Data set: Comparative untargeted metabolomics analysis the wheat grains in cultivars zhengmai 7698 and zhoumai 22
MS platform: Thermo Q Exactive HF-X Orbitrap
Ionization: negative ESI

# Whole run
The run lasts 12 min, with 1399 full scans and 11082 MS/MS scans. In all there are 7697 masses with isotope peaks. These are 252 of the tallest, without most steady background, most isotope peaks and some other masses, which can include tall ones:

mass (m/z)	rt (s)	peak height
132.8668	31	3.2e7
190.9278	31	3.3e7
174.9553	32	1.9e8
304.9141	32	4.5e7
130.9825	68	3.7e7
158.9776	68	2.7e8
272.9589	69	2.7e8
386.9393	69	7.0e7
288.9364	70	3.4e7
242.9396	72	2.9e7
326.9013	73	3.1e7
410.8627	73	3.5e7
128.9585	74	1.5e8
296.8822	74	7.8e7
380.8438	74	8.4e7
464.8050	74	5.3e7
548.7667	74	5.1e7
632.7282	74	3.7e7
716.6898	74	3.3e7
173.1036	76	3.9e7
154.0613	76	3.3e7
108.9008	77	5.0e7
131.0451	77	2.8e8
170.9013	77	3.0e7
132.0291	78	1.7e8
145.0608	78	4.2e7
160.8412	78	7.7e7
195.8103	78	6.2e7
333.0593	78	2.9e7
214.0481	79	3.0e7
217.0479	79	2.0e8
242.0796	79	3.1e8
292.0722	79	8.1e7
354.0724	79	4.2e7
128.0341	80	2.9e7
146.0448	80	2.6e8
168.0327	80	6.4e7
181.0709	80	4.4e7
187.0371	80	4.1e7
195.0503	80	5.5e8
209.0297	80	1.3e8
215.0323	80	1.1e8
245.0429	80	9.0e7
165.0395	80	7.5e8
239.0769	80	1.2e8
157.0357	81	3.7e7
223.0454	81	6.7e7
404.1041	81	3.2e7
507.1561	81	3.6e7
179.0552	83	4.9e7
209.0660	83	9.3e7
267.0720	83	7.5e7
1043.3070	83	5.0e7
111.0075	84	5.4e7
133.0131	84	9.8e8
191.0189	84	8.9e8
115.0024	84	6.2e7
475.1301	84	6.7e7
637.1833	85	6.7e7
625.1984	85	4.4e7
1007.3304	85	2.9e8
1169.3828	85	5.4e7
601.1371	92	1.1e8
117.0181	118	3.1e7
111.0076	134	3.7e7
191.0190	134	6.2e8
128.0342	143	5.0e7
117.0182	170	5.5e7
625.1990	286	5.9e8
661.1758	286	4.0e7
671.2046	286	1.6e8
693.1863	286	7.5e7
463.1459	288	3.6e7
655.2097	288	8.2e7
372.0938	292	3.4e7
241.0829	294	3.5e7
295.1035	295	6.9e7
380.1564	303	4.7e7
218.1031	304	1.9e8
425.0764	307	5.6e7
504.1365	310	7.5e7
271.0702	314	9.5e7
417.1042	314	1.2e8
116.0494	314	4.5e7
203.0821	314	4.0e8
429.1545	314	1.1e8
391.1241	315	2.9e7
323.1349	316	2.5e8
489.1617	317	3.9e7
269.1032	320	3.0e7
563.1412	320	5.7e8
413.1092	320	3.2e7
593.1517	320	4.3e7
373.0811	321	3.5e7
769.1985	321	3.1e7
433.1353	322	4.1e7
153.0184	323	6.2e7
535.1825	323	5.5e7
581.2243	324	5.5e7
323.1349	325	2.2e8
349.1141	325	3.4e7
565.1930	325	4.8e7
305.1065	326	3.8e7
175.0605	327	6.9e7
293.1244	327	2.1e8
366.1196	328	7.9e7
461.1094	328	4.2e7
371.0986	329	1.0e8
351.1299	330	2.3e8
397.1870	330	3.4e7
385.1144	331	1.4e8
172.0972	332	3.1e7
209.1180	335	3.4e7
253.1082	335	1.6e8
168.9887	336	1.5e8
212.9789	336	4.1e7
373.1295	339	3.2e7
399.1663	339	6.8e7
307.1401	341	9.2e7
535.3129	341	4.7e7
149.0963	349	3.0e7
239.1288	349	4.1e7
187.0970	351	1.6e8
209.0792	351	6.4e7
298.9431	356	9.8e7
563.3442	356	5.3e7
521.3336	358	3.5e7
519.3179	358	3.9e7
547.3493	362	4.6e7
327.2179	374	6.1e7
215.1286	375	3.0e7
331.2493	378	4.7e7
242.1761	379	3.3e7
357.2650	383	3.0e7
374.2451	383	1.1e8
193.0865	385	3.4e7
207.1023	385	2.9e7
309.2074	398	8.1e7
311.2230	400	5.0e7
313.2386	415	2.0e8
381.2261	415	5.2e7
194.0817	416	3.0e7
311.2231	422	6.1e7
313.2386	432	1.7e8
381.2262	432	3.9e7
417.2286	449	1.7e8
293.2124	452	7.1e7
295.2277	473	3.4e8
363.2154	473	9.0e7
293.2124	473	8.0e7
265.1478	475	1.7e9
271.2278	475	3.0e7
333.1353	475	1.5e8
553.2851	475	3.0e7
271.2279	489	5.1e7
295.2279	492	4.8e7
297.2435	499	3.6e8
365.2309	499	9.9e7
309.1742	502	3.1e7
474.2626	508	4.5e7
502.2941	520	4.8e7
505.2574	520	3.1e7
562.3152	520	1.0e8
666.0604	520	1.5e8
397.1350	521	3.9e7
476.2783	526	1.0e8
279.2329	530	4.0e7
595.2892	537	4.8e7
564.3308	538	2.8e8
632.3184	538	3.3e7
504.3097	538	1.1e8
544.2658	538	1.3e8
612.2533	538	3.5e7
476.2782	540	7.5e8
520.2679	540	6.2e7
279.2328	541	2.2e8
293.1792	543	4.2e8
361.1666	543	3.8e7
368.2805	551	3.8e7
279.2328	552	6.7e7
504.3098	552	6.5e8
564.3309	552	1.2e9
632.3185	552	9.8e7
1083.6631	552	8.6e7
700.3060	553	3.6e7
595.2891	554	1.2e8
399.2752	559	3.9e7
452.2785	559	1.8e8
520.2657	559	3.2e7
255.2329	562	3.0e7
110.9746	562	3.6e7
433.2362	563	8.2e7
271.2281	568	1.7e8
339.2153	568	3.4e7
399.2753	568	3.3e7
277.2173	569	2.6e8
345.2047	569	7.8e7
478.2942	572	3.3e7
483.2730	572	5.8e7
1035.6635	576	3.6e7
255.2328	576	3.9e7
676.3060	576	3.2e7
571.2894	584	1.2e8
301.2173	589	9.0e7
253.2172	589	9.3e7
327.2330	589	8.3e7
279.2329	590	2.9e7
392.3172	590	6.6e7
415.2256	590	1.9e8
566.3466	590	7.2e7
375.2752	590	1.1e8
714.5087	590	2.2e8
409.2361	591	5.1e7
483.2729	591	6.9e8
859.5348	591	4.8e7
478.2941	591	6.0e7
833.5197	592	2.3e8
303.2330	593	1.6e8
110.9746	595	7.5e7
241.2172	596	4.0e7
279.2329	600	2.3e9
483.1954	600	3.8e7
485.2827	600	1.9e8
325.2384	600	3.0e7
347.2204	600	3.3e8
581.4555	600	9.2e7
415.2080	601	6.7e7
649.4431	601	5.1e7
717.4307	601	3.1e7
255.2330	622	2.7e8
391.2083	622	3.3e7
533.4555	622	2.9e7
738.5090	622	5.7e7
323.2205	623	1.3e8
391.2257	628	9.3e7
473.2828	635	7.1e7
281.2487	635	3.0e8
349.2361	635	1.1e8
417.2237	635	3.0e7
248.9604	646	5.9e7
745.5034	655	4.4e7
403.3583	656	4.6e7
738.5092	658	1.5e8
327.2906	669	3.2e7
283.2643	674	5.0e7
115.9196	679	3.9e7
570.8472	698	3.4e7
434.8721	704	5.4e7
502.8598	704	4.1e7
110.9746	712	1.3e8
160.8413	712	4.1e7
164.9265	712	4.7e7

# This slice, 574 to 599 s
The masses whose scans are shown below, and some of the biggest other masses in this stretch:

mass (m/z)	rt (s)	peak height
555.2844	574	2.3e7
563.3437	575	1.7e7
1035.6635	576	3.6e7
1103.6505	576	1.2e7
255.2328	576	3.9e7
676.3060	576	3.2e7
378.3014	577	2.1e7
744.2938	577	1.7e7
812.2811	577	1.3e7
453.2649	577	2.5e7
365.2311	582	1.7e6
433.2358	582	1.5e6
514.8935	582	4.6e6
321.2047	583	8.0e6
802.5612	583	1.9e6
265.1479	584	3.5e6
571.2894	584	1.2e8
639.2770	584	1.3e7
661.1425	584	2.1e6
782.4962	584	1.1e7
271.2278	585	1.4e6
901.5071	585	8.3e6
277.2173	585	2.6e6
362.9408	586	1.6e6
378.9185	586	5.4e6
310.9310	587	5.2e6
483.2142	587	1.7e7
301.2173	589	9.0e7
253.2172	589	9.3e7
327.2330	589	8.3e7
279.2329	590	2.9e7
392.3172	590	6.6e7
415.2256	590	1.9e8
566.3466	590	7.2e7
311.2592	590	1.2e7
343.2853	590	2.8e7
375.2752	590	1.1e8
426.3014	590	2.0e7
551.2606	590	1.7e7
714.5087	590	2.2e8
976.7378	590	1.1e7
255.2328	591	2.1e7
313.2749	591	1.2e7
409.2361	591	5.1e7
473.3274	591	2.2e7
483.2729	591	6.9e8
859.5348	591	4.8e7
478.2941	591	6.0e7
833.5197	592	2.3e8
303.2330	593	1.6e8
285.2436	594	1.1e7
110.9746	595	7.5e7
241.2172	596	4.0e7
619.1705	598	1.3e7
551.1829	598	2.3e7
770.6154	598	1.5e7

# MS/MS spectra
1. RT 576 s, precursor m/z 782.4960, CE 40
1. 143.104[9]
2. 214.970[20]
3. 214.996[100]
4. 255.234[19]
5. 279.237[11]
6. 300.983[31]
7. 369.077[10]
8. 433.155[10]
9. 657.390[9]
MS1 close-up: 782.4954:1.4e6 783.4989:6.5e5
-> Likely formula C42H74NO10P ([M-H]-, ion C42H73NO10P-). This scan alone may not settle the call. (p = 0.74).
Peaks:
m/z 214.996 C4H8O8P-

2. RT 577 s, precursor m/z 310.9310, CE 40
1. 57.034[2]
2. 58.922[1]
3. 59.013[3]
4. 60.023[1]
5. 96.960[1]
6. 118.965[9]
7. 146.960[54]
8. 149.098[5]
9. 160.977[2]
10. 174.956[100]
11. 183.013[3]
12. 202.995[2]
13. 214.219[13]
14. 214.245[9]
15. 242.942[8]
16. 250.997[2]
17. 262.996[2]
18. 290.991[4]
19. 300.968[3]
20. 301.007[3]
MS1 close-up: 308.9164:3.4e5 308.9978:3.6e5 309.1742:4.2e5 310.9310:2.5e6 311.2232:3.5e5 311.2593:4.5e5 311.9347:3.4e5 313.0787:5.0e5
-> Likely inorganic or metal-containing ion. (p = 0.80)

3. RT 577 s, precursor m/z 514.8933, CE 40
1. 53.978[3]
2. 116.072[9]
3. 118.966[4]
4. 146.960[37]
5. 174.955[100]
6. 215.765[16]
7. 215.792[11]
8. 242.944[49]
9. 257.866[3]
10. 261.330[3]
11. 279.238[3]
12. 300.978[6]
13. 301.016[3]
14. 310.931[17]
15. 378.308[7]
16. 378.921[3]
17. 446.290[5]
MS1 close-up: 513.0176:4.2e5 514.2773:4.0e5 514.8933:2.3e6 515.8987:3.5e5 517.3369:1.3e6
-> Likely inorganic or metal-containing ion. This scan alone may not settle the call. (p = 0.78)

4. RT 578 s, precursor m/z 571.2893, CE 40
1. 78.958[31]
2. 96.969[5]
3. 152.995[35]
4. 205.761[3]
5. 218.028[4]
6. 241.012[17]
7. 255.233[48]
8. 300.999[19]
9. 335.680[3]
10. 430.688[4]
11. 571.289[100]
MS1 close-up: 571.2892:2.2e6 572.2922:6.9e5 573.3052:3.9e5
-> LPI 16:0, C25H49O12P, [M-H]-; lysophosphatidylinositol by its class-specific fragments.
Peaks:
m/z 571.289 C25H48O12P- precursor
m/z 152.995 C3H6O5P-
m/z 96.969 H2O4P-
m/z 78.958 O3P-

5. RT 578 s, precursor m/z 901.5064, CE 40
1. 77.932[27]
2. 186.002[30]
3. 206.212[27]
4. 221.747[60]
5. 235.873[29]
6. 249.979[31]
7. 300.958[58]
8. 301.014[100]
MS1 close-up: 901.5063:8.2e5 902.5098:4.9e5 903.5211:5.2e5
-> Tentative composition C44H79NaO15P-. Another ion of the same compound would help confirm this.

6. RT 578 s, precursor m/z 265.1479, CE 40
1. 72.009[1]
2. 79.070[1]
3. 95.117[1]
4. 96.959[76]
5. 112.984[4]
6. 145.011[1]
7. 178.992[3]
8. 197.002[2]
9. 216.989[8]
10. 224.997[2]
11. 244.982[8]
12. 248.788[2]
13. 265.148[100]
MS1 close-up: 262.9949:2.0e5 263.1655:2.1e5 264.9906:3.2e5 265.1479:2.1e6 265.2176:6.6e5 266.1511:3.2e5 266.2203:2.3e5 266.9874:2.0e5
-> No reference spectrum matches. Ranked ion formulas (unconfirmed): C12H25O4S-, score 0.35.

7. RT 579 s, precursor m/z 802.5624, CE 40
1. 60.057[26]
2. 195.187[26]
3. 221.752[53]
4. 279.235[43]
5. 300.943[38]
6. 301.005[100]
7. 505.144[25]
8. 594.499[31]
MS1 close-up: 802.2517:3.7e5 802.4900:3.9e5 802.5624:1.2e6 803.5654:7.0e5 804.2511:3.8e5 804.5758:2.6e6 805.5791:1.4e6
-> The ion is C43H81NO10P-. This scan alone may not settle the call.

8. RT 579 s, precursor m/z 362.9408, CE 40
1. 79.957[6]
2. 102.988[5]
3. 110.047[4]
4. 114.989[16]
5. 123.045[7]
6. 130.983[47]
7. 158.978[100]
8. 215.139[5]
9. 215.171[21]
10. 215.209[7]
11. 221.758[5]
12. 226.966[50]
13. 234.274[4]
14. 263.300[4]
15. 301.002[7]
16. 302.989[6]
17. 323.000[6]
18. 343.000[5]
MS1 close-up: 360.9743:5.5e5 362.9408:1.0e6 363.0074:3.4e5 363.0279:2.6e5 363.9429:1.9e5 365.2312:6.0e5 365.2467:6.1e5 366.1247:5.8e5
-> Likely inorganic or metal-containing ion. (p = 0.80)

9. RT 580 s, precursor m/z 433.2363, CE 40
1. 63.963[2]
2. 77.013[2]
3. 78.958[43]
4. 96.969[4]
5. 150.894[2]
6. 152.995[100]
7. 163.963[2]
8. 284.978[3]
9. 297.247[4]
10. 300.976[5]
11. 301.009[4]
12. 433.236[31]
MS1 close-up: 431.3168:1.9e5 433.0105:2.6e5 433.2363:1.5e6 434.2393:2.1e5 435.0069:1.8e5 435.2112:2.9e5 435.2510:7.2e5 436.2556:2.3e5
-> Likely formula C21H39O7P ([M-H]-, ion C21H38O7P-). (p = 0.98).
Peaks:
m/z 433.236 C21H38O7P- precursor
m/z 152.995 C3H6O5P-
m/z 96.969 H2O4P-
m/z 78.958 O3P-

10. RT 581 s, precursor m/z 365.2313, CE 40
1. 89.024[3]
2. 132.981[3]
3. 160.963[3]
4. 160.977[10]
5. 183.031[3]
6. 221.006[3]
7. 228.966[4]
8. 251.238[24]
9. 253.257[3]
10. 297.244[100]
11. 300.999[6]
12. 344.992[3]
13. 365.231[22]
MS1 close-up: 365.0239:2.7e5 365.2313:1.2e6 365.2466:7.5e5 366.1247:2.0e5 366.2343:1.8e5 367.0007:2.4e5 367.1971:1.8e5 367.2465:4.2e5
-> Tentative composition C19H34NaO5-. Another ion of the same compound would help confirm this.

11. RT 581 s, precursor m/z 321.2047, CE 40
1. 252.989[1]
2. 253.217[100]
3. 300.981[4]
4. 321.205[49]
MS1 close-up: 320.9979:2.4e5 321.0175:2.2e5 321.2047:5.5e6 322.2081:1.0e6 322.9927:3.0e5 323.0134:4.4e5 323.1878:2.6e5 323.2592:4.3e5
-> Tentative composition C17H30NaO4-. Another ion of the same compound would help confirm this.

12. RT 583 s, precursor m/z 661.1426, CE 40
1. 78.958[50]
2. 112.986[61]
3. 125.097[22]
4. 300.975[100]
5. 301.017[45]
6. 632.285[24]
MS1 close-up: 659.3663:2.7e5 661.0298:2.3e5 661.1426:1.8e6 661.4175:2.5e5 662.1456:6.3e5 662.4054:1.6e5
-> Likely inorganic or metal-containing ion. (p = 0.65)

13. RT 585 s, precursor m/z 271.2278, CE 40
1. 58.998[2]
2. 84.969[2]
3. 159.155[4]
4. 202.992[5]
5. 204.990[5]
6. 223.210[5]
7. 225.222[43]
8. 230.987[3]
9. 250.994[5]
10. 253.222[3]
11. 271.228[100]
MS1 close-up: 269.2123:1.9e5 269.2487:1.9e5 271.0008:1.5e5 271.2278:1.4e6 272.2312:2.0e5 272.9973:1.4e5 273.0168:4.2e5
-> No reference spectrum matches. Ranked ion formulas (unconfirmed): C16H31O3-, score 0.86. Neutral losses: CH2O2 to 225.222.

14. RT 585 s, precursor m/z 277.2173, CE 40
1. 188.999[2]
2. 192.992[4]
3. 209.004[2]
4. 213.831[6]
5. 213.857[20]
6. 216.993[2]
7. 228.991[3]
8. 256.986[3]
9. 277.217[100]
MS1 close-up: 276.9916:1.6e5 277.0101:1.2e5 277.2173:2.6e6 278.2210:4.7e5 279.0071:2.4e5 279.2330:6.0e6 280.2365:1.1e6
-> Tentative composition C18H29O2-.

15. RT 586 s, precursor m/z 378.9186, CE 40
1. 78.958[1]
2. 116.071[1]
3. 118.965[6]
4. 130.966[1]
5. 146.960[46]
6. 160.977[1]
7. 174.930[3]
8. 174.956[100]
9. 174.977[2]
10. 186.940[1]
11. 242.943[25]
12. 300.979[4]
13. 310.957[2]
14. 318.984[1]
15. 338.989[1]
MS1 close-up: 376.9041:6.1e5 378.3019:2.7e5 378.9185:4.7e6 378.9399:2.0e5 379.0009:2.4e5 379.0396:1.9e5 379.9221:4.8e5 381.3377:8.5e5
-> Likely inorganic or metal-containing ion. (p = 0.80)

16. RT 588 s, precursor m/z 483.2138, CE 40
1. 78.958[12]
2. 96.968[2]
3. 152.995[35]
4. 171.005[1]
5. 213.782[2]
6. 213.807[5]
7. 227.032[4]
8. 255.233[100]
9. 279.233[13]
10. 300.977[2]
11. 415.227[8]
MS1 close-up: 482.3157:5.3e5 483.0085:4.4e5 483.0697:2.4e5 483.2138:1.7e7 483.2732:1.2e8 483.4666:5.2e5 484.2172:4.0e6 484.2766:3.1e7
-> Tentative composition C22H37NaO8P-. Another ion of the same compound would help confirm this. The spectrum may be mixed.

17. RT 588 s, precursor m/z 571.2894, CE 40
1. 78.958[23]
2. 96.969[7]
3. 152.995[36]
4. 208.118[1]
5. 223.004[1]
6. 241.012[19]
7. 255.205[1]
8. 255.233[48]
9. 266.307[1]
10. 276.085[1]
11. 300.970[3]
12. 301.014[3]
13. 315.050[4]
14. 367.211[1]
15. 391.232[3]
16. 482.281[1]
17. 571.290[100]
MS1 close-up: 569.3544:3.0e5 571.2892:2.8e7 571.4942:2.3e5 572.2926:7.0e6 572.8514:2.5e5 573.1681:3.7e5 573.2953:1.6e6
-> [M-H]- of LPI 16:0, C25H49O12P; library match, given at the level the spectrum supports.
Peaks:
m/z 571.290 C25H48O12P- precursor
m/z 152.995 C3H6O5P-
m/z 96.969 H2O4P-
m/z 78.958 O3P-

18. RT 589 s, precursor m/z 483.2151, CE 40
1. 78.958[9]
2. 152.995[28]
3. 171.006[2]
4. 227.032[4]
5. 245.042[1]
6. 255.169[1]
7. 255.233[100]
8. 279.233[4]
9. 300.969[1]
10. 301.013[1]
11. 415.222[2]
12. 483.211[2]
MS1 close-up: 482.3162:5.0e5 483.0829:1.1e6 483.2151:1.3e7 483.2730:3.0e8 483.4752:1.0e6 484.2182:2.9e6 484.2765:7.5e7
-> Tentative composition C22H37NaO8P-. Another ion of the same compound would help confirm this. The spectrum may be mixed.

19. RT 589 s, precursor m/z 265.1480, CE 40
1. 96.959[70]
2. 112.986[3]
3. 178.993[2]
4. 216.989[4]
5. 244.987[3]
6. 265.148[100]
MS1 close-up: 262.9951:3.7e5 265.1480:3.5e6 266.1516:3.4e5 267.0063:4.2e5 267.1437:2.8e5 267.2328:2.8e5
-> Likely Dodecyl sulfate, CCCCCCCCCCCCOS(=O)(=O)O or a close isomer (C12H26O4S, [M-H]-). (p = 0.89).
Peaks:
m/z 265.148 C12H25O4S- precursor
m/z 96.959 HO4S-

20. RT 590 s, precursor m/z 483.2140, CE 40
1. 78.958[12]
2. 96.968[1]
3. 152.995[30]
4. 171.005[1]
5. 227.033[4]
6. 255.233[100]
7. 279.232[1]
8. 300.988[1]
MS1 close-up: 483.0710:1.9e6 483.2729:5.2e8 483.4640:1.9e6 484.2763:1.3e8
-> Tentative composition C22H37NaO8P-. Another ion of the same compound would help confirm this. The spectrum may be mixed.

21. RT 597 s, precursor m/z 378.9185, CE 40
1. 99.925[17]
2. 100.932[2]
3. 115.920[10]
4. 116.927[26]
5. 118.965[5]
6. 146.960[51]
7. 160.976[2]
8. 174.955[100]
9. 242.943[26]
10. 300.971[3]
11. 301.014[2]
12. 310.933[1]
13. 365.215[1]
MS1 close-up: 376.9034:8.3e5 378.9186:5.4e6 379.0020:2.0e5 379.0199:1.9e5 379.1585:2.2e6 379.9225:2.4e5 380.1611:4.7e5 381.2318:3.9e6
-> Likely inorganic or metal-containing ion. (p = 0.80)

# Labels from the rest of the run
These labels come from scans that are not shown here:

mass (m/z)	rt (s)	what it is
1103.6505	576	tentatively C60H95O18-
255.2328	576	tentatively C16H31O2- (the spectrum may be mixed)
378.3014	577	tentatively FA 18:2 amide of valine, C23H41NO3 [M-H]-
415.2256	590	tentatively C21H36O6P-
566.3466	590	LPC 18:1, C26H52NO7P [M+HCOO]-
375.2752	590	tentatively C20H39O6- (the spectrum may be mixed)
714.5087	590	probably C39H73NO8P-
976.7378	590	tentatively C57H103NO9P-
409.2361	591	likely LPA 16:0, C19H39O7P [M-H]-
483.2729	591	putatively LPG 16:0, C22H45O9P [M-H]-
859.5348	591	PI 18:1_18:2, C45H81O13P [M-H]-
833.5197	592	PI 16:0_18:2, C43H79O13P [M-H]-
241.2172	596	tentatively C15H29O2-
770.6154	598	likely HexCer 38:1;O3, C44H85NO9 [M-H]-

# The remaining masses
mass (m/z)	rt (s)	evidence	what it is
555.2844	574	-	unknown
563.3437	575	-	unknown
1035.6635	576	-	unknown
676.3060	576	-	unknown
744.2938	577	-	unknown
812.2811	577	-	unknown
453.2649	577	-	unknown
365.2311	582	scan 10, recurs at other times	tentatively C19H34NaO5- (perhaps background, or a peak's tail)
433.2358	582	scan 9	probably C21H39O7P [M-H]-
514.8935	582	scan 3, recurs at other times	probably an inorganic or metal-containing ion (perhaps background, or a peak's tail)
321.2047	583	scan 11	tentatively C17H30NaO4-
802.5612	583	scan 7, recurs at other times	probably C43H81NO10P- (perhaps background, or a peak's tail)
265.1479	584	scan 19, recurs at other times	likely Dodecyl sulfate or an isomer, C12H26O4S [M-H]-, usually a lab contaminant (perhaps background, or a peak's tail)
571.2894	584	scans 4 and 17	LPI 16:0, C25H49O12P [M-H]-
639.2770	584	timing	probably [M-H+HCOONa]- of the molecule that gives 571.2894 (LPI 16:0)
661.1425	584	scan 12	probably an inorganic or metal-containing ion
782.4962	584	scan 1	probably C42H74NO10P [M-H]-
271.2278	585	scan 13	unknown
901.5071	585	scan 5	tentatively C44H79NaO15P-
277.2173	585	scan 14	tentatively C18H29O2-
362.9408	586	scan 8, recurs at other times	probably an inorganic or metal-containing ion (perhaps background, or a peak's tail)
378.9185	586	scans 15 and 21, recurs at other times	probably an inorganic or metal-containing ion (perhaps background, or a peak's tail)
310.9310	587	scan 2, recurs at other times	probably an inorganic or metal-containing ion (perhaps background, or a peak's tail)
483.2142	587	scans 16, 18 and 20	tentatively C22H37NaO8P- (the spectrum may be mixed)
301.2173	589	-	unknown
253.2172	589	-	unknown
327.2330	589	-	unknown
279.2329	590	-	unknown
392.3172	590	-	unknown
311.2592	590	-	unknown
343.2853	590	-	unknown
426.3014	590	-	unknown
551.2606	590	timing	probably [M-H+HCOONa]- of the molecule that gives 483.2729 (putatively LPG 16:0)
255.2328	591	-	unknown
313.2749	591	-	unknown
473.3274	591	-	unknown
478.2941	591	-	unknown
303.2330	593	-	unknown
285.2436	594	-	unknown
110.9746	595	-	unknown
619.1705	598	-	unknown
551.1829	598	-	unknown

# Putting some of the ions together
- At 584 s, 2 masses probably come from one molecule, LPI 16:0 (C25H49O12P): 571.2894 [M-H]- and 639.2770 [M-H+HCOONa]-.
- At 591 s, 2 masses probably come from one molecule, putatively LPG 16:0 (C22H45O9P): 483.2729 [M-H]- and 551.2606 [M-H+HCOONa]-.